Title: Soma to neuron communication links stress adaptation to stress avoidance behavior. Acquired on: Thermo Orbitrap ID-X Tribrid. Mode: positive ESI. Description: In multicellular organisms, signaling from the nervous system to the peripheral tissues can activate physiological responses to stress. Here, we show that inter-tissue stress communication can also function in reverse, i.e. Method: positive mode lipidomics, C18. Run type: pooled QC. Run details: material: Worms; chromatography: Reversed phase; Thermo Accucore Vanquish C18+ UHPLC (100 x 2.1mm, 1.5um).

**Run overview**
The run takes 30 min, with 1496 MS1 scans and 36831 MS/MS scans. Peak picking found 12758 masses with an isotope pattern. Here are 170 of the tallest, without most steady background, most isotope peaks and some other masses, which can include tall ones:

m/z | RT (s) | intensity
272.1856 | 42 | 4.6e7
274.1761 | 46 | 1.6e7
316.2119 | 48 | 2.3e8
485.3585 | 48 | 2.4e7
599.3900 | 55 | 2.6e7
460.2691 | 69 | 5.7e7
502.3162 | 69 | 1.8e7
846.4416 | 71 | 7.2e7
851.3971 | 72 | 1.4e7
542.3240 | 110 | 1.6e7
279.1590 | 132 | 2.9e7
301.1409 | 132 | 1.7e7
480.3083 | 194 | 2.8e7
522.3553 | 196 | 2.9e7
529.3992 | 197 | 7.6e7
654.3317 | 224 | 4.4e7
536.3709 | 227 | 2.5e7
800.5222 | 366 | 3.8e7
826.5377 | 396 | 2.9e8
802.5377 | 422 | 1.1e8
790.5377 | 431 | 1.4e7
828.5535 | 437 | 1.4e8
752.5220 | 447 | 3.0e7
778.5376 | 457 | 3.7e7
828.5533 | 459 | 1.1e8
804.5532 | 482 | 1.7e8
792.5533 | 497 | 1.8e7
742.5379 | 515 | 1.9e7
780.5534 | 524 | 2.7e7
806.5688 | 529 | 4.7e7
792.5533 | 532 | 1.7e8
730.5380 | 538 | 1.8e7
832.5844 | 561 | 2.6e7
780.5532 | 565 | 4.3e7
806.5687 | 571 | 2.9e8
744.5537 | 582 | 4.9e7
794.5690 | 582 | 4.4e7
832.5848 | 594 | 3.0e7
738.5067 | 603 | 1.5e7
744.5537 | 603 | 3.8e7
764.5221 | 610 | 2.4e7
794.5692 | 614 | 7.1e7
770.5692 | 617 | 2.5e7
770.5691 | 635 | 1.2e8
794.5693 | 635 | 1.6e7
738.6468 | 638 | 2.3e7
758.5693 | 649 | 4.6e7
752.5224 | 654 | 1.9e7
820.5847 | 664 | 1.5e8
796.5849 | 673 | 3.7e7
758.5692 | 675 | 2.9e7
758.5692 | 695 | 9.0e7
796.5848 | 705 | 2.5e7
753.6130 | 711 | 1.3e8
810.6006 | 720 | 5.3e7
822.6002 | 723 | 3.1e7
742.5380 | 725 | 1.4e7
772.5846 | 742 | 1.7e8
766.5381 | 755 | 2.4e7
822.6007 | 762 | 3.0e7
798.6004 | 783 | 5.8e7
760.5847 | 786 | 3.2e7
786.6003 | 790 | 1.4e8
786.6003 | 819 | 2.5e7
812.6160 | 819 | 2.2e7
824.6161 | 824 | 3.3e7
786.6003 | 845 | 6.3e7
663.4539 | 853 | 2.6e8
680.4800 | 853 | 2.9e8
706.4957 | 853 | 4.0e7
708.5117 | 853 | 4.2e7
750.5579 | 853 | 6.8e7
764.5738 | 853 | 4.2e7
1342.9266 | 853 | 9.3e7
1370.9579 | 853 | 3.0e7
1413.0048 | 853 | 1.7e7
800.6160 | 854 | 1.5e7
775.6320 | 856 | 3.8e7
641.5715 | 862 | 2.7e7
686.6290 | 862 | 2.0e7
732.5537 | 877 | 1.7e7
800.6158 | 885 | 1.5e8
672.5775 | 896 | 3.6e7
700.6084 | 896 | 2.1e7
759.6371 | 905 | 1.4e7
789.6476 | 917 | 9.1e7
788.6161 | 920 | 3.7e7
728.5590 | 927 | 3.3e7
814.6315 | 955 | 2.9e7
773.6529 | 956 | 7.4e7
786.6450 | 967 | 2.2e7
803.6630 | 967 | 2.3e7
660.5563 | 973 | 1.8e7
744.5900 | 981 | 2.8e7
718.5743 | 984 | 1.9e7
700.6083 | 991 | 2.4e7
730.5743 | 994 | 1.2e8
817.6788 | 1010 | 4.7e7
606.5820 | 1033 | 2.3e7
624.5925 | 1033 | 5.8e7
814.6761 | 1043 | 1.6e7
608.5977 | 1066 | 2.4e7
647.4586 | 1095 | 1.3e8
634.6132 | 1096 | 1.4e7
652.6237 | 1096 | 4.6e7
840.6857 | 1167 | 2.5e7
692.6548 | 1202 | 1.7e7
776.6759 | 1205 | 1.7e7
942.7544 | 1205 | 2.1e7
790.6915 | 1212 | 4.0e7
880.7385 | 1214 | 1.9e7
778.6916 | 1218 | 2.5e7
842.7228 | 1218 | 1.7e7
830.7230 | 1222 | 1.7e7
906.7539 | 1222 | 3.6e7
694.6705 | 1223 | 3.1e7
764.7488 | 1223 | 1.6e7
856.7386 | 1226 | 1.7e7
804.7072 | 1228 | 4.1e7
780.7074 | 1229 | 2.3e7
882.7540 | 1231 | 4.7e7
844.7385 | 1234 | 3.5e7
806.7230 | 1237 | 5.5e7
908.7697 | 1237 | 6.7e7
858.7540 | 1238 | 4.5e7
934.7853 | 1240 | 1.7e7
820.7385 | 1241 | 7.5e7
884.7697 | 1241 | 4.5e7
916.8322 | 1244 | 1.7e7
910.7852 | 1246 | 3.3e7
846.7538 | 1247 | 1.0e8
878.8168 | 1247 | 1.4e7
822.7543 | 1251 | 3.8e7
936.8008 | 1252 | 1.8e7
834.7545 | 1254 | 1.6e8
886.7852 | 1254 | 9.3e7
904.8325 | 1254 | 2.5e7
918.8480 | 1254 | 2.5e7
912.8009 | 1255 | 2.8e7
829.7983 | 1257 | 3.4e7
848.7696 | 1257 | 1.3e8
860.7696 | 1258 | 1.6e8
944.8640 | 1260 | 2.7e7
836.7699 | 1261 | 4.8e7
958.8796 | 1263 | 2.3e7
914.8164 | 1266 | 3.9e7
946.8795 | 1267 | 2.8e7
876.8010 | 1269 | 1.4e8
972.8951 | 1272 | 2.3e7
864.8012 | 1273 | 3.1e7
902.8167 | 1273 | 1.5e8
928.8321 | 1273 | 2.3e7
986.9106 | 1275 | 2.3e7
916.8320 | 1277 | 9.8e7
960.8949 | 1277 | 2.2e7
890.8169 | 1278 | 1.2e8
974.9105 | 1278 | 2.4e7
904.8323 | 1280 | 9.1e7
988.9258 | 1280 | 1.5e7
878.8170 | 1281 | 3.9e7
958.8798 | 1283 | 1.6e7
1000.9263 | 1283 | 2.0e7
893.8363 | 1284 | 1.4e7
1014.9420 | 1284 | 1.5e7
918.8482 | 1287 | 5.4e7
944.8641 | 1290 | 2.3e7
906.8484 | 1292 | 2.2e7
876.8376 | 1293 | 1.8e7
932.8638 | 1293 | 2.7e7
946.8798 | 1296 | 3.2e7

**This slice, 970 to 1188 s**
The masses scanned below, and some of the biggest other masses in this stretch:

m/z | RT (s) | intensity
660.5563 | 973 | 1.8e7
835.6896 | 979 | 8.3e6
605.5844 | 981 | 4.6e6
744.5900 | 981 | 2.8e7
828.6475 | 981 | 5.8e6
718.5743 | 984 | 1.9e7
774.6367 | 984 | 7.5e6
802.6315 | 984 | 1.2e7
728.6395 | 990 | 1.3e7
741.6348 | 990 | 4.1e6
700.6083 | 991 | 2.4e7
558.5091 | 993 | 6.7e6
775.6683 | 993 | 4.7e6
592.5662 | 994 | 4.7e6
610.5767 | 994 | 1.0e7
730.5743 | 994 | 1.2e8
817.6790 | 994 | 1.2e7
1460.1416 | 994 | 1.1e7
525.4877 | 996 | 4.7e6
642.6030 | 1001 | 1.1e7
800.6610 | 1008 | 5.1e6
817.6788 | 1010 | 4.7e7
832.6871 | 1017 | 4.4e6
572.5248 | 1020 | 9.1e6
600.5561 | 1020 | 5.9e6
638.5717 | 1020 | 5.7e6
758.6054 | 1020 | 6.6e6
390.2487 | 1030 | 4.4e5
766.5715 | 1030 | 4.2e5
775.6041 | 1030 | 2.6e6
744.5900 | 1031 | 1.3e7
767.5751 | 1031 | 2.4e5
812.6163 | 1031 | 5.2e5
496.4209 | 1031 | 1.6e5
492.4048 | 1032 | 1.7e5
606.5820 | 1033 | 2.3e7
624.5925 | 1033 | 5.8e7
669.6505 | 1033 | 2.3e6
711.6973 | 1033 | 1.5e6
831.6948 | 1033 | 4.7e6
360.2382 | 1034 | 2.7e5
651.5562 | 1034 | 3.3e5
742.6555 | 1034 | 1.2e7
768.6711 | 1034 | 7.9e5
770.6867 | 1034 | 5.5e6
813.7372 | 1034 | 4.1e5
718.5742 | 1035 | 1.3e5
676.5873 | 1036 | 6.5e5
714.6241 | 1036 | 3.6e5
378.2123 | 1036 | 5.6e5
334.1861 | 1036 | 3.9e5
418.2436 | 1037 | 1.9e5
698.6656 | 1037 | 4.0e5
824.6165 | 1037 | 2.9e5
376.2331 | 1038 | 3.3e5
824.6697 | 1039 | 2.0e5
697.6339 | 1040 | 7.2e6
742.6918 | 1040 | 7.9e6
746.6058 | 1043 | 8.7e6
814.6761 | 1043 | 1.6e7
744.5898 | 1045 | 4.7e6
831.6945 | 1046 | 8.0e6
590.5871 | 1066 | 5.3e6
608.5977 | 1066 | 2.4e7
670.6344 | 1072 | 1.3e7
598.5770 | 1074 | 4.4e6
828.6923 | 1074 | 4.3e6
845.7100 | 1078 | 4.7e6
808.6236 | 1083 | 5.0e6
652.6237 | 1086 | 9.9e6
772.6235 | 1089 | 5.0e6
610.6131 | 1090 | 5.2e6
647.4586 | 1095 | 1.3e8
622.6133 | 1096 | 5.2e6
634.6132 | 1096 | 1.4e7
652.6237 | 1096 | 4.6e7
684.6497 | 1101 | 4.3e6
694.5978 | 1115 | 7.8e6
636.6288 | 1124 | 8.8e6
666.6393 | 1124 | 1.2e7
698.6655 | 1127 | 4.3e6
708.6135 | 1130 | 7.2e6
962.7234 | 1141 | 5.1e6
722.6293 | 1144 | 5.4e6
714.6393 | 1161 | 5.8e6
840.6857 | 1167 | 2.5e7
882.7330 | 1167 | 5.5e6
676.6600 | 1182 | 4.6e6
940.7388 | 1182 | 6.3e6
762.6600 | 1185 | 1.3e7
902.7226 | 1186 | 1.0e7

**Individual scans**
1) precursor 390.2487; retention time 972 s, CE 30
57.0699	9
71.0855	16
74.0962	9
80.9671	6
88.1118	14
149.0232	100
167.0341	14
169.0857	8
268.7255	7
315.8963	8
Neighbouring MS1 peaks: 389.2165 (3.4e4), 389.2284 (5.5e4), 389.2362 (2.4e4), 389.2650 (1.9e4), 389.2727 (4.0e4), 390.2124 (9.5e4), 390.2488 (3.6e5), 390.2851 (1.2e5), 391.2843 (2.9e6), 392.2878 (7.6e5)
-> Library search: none. No formula scored well. Small ions: 169.0857 C9H13O3+, 88.1118 C5H14N+, 74.0962 C4H12N+, 71.0855 C5H11+, 57.0699 C4H9+.

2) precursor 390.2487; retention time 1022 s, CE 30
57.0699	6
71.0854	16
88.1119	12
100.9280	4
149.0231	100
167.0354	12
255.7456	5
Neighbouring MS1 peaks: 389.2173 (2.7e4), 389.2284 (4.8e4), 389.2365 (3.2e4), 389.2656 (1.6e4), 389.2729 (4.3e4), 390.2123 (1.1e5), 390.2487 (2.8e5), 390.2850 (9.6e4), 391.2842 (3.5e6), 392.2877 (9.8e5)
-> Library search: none. No formula scored well. Small ions: 88.1119 C5H14N+, 71.0854 C5H11+, 57.0699 C4H9+.

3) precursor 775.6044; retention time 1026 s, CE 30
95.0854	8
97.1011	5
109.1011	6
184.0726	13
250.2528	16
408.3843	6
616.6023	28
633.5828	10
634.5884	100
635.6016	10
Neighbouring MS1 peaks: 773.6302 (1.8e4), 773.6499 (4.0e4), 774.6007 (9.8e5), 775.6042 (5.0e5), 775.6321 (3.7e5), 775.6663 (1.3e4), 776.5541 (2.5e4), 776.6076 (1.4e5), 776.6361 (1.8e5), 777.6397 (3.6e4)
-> Composition C43H85NO8P+; not identified further. Likely class: Glycerophospholipids. The selected precursor is its M+1 isotope peak.

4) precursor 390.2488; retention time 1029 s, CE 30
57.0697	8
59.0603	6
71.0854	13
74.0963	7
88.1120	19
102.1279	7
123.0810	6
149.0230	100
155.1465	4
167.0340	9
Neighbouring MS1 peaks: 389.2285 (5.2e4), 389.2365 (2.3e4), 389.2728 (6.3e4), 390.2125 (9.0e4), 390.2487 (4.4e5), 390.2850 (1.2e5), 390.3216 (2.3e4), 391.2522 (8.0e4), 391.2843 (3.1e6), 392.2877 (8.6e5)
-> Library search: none. No formula scored well. Small ions: 102.1279 C6H16N+, 88.1120 C5H14N+, 74.0963 C4H12N+, 71.0854 C5H11+, 59.0603 C2H7N2+, 57.0697 C4H9+.

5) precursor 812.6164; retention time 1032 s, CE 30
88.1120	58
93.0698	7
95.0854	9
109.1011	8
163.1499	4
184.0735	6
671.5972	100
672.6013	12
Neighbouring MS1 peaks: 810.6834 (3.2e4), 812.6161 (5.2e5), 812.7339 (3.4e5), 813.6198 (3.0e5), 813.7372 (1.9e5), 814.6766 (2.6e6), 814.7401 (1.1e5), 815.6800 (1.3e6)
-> Composition C46H87NO8P+; not identified further.
Peak assignments:
  m/z 88.1120 C5H14N+
  m/z 93.0698 C7H9+
  m/z 95.0854 C7H11+
  m/z 109.1011 C8H13+
  m/z 184.0735 C5H15NO4P+
  m/z 671.5972 C44H79O4+

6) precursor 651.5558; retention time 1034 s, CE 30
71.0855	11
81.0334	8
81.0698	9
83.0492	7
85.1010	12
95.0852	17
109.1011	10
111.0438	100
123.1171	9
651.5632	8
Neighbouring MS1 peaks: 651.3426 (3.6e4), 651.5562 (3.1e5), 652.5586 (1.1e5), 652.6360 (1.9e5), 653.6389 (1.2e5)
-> Composition C40H75O6+; not identified further.
Peak assignments:
  m/z 71.0855 C5H11+
  m/z 81.0334 C5H5O+
  m/z 81.0698 C6H9+
  m/z 83.0492 C5H7O+
  m/z 85.1010 C6H13+
  m/z 95.0852 C7H11+
  m/z 109.1011 C8H13+
  m/z 111.0438 C6H7O2+
  m/z 123.1171 C9H15+

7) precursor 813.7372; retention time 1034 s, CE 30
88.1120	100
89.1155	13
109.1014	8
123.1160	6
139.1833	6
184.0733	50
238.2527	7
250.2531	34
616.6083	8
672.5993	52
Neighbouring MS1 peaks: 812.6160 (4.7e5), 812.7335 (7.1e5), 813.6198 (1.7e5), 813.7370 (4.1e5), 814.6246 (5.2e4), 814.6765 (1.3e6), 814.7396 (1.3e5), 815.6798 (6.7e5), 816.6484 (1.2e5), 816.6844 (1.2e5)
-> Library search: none. No formula scored well. Small ions: 109.1014 C8H13+, 88.1120 C5H14N+.

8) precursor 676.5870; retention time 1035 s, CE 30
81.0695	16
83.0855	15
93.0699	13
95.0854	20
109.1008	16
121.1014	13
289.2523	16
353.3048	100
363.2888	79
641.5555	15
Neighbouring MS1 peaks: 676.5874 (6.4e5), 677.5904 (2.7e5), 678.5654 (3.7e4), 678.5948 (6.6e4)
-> C42H78NO5+; most likely C42H74O5 as [M+NH4]+. No structure assigned. Likely class: Glycerolipids.
Peak assignments:
  m/z 81.0695 C6H9+
  m/z 83.0855 C6H11+
  m/z 93.0699 C7H9+
  m/z 95.0854 C7H11+
  m/z 109.1008 C8H13+
  m/z 121.1014 C9H13+
  m/z 289.2523 C20H33O+
  m/z 353.3048 C22H41O3+
  m/z 363.2888 C23H39O3+

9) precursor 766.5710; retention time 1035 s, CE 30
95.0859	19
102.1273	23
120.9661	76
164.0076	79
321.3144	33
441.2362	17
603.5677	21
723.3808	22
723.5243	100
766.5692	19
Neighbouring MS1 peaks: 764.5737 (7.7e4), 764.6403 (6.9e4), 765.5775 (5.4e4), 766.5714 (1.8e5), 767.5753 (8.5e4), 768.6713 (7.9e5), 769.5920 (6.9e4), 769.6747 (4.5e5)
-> Best ion formula, uncertain: C42H82NNaO7P+. Likely class: Glycerophospholipids.
Peak assignments:
  m/z 95.0859 C7H11+
  m/z 102.1273 C6H16N+
  m/z 164.0076 C2H8NNaO4P+
  m/z 321.3144 C22H41O+
  m/z 441.2362 C21H39NaO6P+
  m/z 603.5677 C38H76NaO3+
  m/z 766.5692 C42H82NNaO7P+ precursor

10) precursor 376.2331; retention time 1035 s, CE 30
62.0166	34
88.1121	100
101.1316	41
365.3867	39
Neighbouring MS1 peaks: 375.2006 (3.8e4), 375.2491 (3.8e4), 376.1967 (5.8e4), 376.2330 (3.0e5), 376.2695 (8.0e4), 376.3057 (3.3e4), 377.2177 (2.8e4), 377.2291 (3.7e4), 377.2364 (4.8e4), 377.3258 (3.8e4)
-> Best ion formula, uncertain: C18H34NO7+. This scan alone may not settle the call.
Peak assignments:
  m/z 88.1121 C5H14N+
  m/z 101.1316 C7H17+

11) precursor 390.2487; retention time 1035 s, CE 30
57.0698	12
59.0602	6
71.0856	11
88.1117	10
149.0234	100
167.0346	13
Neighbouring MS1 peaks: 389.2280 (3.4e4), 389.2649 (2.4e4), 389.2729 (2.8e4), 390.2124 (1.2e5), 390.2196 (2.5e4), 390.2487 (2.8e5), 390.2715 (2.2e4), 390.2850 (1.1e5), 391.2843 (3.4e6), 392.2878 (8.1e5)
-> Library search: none. No formula scored well. Small ions: 88.1117 C5H14N+, 71.0856 C5H11+, 59.0602 C2H7N2+, 57.0698 C4H9+.

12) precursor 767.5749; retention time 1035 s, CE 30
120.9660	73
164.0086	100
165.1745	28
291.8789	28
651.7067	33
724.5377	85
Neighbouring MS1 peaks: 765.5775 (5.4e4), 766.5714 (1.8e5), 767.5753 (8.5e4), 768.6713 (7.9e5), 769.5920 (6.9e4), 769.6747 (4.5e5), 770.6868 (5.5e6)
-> Best ion formula, uncertain: C42H82NNaO7P+.

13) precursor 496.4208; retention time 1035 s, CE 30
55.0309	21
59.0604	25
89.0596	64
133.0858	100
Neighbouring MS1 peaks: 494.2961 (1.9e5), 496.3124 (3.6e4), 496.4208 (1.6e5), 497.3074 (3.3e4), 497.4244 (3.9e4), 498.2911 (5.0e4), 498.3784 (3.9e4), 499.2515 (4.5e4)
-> C26H58NO7+; most likely C26H54O7 as [M+NH4]+. No structure assigned. This scan alone may not settle the call.
Candidates for C26H54O7 [M+NH4]+, with the chance of each:
  3,6,9,12,15,18-Hexaoxadotriacontan-1-ol, CCCCCCCCCCCCCCOCCOCCOCCOCCOCCOCCO, p=0.34
  something else, p=0.66

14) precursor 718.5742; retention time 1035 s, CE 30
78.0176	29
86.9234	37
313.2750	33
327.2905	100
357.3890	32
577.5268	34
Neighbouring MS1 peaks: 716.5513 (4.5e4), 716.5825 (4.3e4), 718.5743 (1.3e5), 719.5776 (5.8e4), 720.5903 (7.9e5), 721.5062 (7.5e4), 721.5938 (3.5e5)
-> A weak lead: PE O-35:1, C40H80NO7P, [M+H]+.
Peak assignments:
  m/z 78.0176 CH4NO3+
  m/z 313.2750 C22H35N+•
  m/z 327.2905 C23H37N+•

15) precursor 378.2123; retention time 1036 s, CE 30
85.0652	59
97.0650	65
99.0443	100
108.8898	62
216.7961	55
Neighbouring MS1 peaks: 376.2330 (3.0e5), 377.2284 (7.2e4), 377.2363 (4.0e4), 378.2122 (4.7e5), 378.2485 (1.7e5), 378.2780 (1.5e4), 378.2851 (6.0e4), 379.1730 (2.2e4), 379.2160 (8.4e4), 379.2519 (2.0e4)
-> Best ion formula, uncertain: C17H32NO8+. This scan alone may not settle the call.
Peak assignments:
  m/z 85.0652 C5H9O+
  m/z 97.0650 C6H9O+
  m/z 99.0443 C5H7O2+

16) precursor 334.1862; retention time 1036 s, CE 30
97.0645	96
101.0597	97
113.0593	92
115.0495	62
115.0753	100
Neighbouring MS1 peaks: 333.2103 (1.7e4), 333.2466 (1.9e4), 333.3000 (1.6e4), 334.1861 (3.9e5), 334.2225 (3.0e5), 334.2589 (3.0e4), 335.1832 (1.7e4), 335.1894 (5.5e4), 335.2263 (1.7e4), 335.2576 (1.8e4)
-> Best ion formula, uncertain: C15H28NO7+.
Peak assignments:
  m/z 97.0645 C6H9O+
  m/z 101.0597 C5H9O2+
  m/z 113.0593 C6H9O2+
  m/z 115.0753 C6H11O2+

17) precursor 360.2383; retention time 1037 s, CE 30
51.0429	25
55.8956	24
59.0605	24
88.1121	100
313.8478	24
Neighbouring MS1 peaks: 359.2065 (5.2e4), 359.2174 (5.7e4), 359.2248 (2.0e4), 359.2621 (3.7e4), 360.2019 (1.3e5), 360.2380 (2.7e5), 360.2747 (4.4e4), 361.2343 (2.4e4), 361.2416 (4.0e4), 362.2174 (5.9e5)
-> Best ion formula, uncertain: C18H34NO6+. Another ion of the same compound would help confirm this.
Peak assignments:
  m/z 88.1121 C5H14N+

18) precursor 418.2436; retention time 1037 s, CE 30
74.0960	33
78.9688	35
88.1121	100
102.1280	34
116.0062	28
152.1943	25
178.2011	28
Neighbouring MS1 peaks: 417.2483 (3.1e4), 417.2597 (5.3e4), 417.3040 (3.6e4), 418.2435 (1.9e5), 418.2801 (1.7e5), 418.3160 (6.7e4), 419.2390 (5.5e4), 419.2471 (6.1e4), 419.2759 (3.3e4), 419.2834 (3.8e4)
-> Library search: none. No formula scored well. Small ions: 102.1280 C6H16N+, 88.1121 C5H14N+, 74.0960 C4H12N+. The spectrum may be mixed.

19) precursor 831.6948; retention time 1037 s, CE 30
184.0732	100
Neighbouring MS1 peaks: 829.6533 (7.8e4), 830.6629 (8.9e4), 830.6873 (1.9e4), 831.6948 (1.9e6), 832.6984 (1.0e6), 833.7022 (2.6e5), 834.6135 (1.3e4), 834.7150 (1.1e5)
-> C47H96N2O7P+; most likely C47H95N2O7P as [M+H]+. No structure assigned.
Peak assignments:
  m/z 184.0732 C5H15NO4P+

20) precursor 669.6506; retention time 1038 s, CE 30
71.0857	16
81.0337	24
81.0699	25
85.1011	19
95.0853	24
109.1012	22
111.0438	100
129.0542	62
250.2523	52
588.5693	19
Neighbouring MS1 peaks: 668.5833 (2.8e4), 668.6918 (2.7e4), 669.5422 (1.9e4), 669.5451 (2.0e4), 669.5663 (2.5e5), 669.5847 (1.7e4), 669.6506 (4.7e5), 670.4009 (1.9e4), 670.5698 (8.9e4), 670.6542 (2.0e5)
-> Best ion formula, uncertain: C41H85N2O4+. This scan alone may not settle the call.
Peak assignments:
  m/z 71.0857 C5H11+
  m/z 81.0337 C5H5O+
  m/z 81.0699 C6H9+
  m/z 85.1011 C6H13+
  m/z 95.0853 C7H11+
  m/z 109.1012 C8H13+
  m/z 111.0438 C6H7O2+
  m/z 129.0542 C6H9O3+
  m/z 250.2523 C17H32N+
  m/z 588.5693 C39H74NO2+

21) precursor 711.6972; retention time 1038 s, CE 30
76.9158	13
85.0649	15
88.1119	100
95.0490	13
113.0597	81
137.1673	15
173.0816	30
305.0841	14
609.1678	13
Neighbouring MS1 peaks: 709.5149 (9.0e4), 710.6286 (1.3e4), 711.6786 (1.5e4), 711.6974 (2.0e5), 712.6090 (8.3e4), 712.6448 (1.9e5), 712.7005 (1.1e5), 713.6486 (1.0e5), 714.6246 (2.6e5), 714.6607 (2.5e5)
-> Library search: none. No formula scored well. Small ions: 173.0816 C9H9N4+, 113.0597 C6H9O2+, 95.0490 C6H7O+, 88.1119 C5H14N+, 85.0649 C5H9O+.

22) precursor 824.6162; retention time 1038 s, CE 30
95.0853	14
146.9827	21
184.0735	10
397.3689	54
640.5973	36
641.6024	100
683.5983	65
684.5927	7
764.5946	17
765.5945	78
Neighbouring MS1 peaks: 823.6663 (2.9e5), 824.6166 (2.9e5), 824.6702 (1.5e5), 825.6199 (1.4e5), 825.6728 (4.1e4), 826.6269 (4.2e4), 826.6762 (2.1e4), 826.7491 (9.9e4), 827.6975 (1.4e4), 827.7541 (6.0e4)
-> Composition C47H87NO8P+; not identified further. Likely class: Glycerophospholipids.
Peak assignments:
  m/z 95.0853 C7H11+
  m/z 184.0735 C5H15NO4P+
  m/z 397.3689 C28H47N+•
  m/z 684.5927 C44H78NO4+
  m/z 764.5946 C45H83NO6P+ (C2H4O2 lost)

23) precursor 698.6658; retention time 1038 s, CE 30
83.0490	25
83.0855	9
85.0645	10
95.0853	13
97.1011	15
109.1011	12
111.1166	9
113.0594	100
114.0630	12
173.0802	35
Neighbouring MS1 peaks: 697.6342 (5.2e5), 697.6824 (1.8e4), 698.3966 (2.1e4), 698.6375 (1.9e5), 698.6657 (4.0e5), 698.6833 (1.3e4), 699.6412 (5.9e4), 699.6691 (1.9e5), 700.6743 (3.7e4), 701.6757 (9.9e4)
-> C43H88NO5+; most likely C43H84O5 as [M+NH4]+. No structure assigned. Likely class: Organooxygen compounds.
Peak assignments:
  m/z 83.0490 C5H7O+
  m/z 83.0855 C6H11+
  m/z 85.0645 C5H9O+
  m/z 95.0853 C7H11+
  m/z 97.1011 C7H13+
  m/z 109.1011 C8H13+
  m/z 111.1166 C8H15+
  m/z 113.0594 C6H9O2+
  m/z 173.0802 C8H13O4+

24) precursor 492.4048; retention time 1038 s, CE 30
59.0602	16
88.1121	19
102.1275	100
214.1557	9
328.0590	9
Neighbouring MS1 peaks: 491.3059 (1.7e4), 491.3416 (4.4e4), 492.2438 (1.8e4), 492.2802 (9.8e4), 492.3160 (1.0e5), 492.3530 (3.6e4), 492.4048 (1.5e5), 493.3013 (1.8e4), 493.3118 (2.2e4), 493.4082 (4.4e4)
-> Best ion formula, uncertain: C30H54NO4+. This scan alone may not settle the call. The spectrum may be mixed.
Peak assignments:
  m/z 88.1121 C5H14N+
  m/z 102.1275 C6H16N+

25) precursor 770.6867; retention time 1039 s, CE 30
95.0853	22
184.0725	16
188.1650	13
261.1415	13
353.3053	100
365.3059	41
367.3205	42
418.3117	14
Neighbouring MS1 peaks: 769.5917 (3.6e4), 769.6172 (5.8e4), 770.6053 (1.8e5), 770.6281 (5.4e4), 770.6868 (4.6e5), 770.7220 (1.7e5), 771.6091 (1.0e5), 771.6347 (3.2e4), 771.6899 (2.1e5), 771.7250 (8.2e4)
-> Best ion formula, uncertain: C46H92NO7+. This scan alone may not settle the call.
Peak assignments:
  m/z 95.0853 C7H11+
  m/z 188.1650 C10H22NO2+
  m/z 353.3053 C22H41O3+
  m/z 367.3205 C23H43O3+

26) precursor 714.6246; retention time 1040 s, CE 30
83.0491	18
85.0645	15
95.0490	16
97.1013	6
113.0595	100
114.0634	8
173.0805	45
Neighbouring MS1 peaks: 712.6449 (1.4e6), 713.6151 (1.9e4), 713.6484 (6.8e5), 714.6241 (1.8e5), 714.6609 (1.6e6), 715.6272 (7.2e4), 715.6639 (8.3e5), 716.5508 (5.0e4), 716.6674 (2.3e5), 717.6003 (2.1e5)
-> C42H84NO7+; most likely C42H80O7 as [M+NH4]+. No structure assigned. The spectrum may be mixed.
Peak assignments:
  m/z 83.0491 C5H7O+
  m/z 85.0645 C5H9O+
  m/z 95.0490 C6H7O+
  m/z 97.1013 C7H13+
  m/z 113.0595 C6H9O2+
  m/z 173.0805 C8H13O4+

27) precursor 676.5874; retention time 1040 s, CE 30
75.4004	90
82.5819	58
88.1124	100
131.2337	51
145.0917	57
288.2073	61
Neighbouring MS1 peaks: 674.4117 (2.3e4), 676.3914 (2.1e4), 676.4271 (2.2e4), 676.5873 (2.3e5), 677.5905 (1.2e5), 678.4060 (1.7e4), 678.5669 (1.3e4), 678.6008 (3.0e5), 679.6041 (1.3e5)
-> Best ion formula, uncertain: C42H78NO5+. This scan alone may not settle the call. Some main peaks are unassigned, so the spectrum may be mixed.

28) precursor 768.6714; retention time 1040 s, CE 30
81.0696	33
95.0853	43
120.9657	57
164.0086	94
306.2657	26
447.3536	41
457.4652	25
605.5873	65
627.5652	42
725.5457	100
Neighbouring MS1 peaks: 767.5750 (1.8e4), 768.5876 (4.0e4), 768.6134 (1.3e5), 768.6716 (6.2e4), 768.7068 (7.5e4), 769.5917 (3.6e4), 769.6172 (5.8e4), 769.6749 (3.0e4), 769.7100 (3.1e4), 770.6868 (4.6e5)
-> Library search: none. No formula scored well. Small ions: 95.0853 C7H11+, 81.0696 C6H9+. The spectrum may be mixed.

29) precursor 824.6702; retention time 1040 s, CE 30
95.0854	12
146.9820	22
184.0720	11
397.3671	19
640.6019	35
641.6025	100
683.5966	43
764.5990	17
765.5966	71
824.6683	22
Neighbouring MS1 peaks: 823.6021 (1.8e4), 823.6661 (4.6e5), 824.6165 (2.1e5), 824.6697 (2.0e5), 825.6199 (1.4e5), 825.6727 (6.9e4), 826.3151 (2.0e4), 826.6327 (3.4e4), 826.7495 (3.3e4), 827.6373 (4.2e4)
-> Probably SM 41:1;O2, C46H93N2O6P, as [M+Na]+. The selected precursor is its M+1 isotope peak. The spectrum may be mixed.

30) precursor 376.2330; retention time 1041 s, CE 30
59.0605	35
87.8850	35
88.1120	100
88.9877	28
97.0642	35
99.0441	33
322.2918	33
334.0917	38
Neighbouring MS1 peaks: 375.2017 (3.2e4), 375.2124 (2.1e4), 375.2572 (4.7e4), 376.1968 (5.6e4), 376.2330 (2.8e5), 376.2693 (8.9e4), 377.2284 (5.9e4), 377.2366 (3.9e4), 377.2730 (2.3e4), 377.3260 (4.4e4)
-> Best ion formula, uncertain: C18H34NO7+. This scan alone may not settle the call.
Peak assignments:
  m/z 88.1120 C5H14N+
  m/z 88.9877 C2HO4+
  m/z 97.0642 C6H9O+
  m/z 99.0441 C5H7O2+

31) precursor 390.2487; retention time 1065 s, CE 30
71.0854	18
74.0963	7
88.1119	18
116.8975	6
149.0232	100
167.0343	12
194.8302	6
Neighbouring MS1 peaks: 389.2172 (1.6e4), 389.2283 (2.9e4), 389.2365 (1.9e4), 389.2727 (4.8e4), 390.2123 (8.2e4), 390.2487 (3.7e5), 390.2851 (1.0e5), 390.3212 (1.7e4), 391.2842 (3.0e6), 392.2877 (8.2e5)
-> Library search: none. No formula scored well. Small ions: 88.1119 C5H14N+, 74.0963 C4H12N+, 71.0854 C5H11+.

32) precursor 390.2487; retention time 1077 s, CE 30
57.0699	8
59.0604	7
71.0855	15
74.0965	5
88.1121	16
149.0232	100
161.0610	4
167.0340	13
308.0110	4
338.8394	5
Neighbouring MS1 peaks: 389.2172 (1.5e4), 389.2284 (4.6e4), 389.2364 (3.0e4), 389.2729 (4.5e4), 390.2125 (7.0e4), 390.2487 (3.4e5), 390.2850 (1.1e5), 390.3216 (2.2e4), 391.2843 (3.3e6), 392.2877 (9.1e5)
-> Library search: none. No formula scored well. Small ions: 88.1121 C5H14N+, 74.0965 C4H12N+, 71.0855 C5H11+, 59.0604 C2H7N2+, 57.0699 C4H9+.

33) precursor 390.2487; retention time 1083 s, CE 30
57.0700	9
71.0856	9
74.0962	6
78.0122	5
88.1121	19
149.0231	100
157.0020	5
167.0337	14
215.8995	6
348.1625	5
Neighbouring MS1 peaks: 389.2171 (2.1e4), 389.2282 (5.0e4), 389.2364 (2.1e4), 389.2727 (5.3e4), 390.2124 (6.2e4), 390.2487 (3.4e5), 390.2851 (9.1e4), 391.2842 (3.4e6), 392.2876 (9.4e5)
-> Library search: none. No formula scored well. Small ions: 88.1121 C5H14N+, 74.0962 C4H12N+, 71.0856 C5H11+, 57.0700 C4H9+.

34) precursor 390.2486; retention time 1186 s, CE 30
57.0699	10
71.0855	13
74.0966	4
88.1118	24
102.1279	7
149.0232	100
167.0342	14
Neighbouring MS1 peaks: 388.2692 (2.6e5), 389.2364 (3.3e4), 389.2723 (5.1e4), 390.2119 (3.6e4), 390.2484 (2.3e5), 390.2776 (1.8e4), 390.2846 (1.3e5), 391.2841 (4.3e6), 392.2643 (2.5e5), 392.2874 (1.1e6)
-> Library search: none. No formula scored well. Small ions: 102.1279 C6H16N+, 88.1118 C5H14N+, 71.0855 C5H11+, 57.0699 C4H9+.

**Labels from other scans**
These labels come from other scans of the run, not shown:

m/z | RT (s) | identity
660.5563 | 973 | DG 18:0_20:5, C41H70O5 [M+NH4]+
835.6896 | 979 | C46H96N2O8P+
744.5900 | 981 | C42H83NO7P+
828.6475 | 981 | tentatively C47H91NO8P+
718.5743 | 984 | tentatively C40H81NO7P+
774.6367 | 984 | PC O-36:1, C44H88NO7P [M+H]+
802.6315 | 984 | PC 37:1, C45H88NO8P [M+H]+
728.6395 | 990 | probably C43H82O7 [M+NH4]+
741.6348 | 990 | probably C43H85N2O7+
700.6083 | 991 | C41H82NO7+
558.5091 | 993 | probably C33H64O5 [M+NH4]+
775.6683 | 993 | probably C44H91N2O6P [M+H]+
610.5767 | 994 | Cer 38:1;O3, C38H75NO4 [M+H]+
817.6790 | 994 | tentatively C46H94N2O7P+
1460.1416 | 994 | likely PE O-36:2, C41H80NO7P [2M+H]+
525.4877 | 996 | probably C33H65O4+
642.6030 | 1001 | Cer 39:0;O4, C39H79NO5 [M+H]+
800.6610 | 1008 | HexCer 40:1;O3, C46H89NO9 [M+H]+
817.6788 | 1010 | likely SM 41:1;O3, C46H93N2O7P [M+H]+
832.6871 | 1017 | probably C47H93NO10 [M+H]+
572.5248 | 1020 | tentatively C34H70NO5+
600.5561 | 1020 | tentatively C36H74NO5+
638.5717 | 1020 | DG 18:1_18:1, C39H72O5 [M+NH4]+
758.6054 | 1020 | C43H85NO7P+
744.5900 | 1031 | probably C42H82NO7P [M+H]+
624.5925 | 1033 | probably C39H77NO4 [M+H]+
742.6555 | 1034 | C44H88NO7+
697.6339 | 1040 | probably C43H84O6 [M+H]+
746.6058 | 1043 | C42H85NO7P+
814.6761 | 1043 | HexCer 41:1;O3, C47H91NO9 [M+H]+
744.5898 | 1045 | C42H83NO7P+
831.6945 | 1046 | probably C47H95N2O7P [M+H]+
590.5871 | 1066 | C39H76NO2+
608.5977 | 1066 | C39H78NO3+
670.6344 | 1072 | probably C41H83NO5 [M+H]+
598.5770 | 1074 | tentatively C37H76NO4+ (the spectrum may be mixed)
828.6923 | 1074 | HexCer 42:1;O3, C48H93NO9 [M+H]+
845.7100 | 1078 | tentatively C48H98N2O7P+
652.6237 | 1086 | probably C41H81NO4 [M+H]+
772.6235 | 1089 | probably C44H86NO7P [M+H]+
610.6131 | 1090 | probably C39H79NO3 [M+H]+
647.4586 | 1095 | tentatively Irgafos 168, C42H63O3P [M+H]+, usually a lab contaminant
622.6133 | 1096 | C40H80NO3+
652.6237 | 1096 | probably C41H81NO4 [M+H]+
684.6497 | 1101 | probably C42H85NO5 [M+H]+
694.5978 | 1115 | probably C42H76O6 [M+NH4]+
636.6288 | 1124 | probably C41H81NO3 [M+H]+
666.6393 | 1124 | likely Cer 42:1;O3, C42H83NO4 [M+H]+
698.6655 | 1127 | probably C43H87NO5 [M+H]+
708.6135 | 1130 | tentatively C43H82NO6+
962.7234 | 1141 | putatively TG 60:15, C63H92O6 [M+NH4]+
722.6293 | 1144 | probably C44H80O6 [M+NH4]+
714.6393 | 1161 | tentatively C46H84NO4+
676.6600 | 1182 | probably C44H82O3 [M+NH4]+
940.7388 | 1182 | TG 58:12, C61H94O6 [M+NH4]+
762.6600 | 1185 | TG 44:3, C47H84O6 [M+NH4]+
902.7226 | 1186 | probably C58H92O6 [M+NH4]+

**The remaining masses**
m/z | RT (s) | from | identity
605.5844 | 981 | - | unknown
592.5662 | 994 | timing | probably [M+H-H2O]+ of the molecule that gives 610.5767 (Cer 38:1;O3)
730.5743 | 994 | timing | probably [M+H]+ of the molecule that gives 1460.1416 (likely PE O-36:2)
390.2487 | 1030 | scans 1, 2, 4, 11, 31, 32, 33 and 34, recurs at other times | unknown (perhaps background, or a peak's tail)
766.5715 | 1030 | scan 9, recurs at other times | tentatively C42H82NNaO7P+ (perhaps background, or a peak's tail)
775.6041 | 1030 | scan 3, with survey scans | probably an isotope peak of 774.6005
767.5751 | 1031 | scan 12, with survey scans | probably an isotope peak of 766.5715
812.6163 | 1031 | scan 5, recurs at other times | C46H87NO8P+ (perhaps background, or a peak's tail)
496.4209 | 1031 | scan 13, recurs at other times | probably C26H54O7 [M+NH4]+ (perhaps background, or a peak's tail)
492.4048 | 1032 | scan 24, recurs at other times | tentatively C30H54NO4+ (the spectrum may be mixed) (perhaps background, or a peak's tail)
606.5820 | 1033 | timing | probably [M+H-H2O]+ of the molecule that gives 624.5925 (C39H77NO4)
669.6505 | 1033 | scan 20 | tentatively C41H85N2O4+
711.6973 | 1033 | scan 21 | unknown
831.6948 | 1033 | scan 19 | probably C47H95N2O7P [M+H]+
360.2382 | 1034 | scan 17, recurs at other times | tentatively C18H34NO6+ (perhaps background, or a peak's tail)
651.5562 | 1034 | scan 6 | C40H75O6+
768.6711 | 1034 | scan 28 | unknown
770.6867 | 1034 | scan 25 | tentatively C46H92NO7+
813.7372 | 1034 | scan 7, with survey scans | probably an isotope peak of 812.7338
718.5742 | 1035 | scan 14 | tentatively PE O-35:1, C40H80NO7P [M+H]+
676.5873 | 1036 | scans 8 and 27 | probably C42H74O5 [M+NH4]+
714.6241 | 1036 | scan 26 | probably C42H80O7 [M+NH4]+ (the spectrum may be mixed)
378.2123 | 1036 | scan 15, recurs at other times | tentatively C17H32NO8+ (perhaps background, or a peak's tail)
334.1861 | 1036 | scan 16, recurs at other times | tentatively C15H28NO7+ (perhaps background, or a peak's tail)
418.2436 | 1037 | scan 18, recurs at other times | unknown (perhaps background, or a peak's tail)
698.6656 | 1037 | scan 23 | probably C43H84O5 [M+NH4]+
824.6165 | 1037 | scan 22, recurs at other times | C47H87NO8P+ (perhaps background, or a peak's tail)
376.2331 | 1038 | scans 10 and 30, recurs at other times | tentatively C18H34NO7+ (perhaps background, or a peak's tail)
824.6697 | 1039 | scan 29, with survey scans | probably an isotope peak of 823.6661
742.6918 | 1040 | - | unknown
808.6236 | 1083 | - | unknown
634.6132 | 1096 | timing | probably [M+H-H2O]+ of the molecule that gives 652.6237 (C41H81NO4)
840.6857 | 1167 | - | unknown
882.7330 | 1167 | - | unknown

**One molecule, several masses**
- At 994 s, 2 masses probably come from one molecule, Cer 38:1;O3 (C38H75NO4): 610.5767 [M+H]+ and 592.5662 [M+H-H2O]+.
- At 994 s, 2 masses probably come from one molecule, likely PE O-36:2 (C41H80NO7P): 1460.1416 [2M+H]+ and 730.5743 [M+H]+.
- At 1033 s, 2 masses probably come from one molecule, C39H77NO4: 624.5925 [M+H]+ and 606.5820 [M+H-H2O]+.
- At 1096 s, 2 masses probably come from one molecule, C41H81NO4: 652.6237 [M+H]+ and 634.6132 [M+H-H2O]+.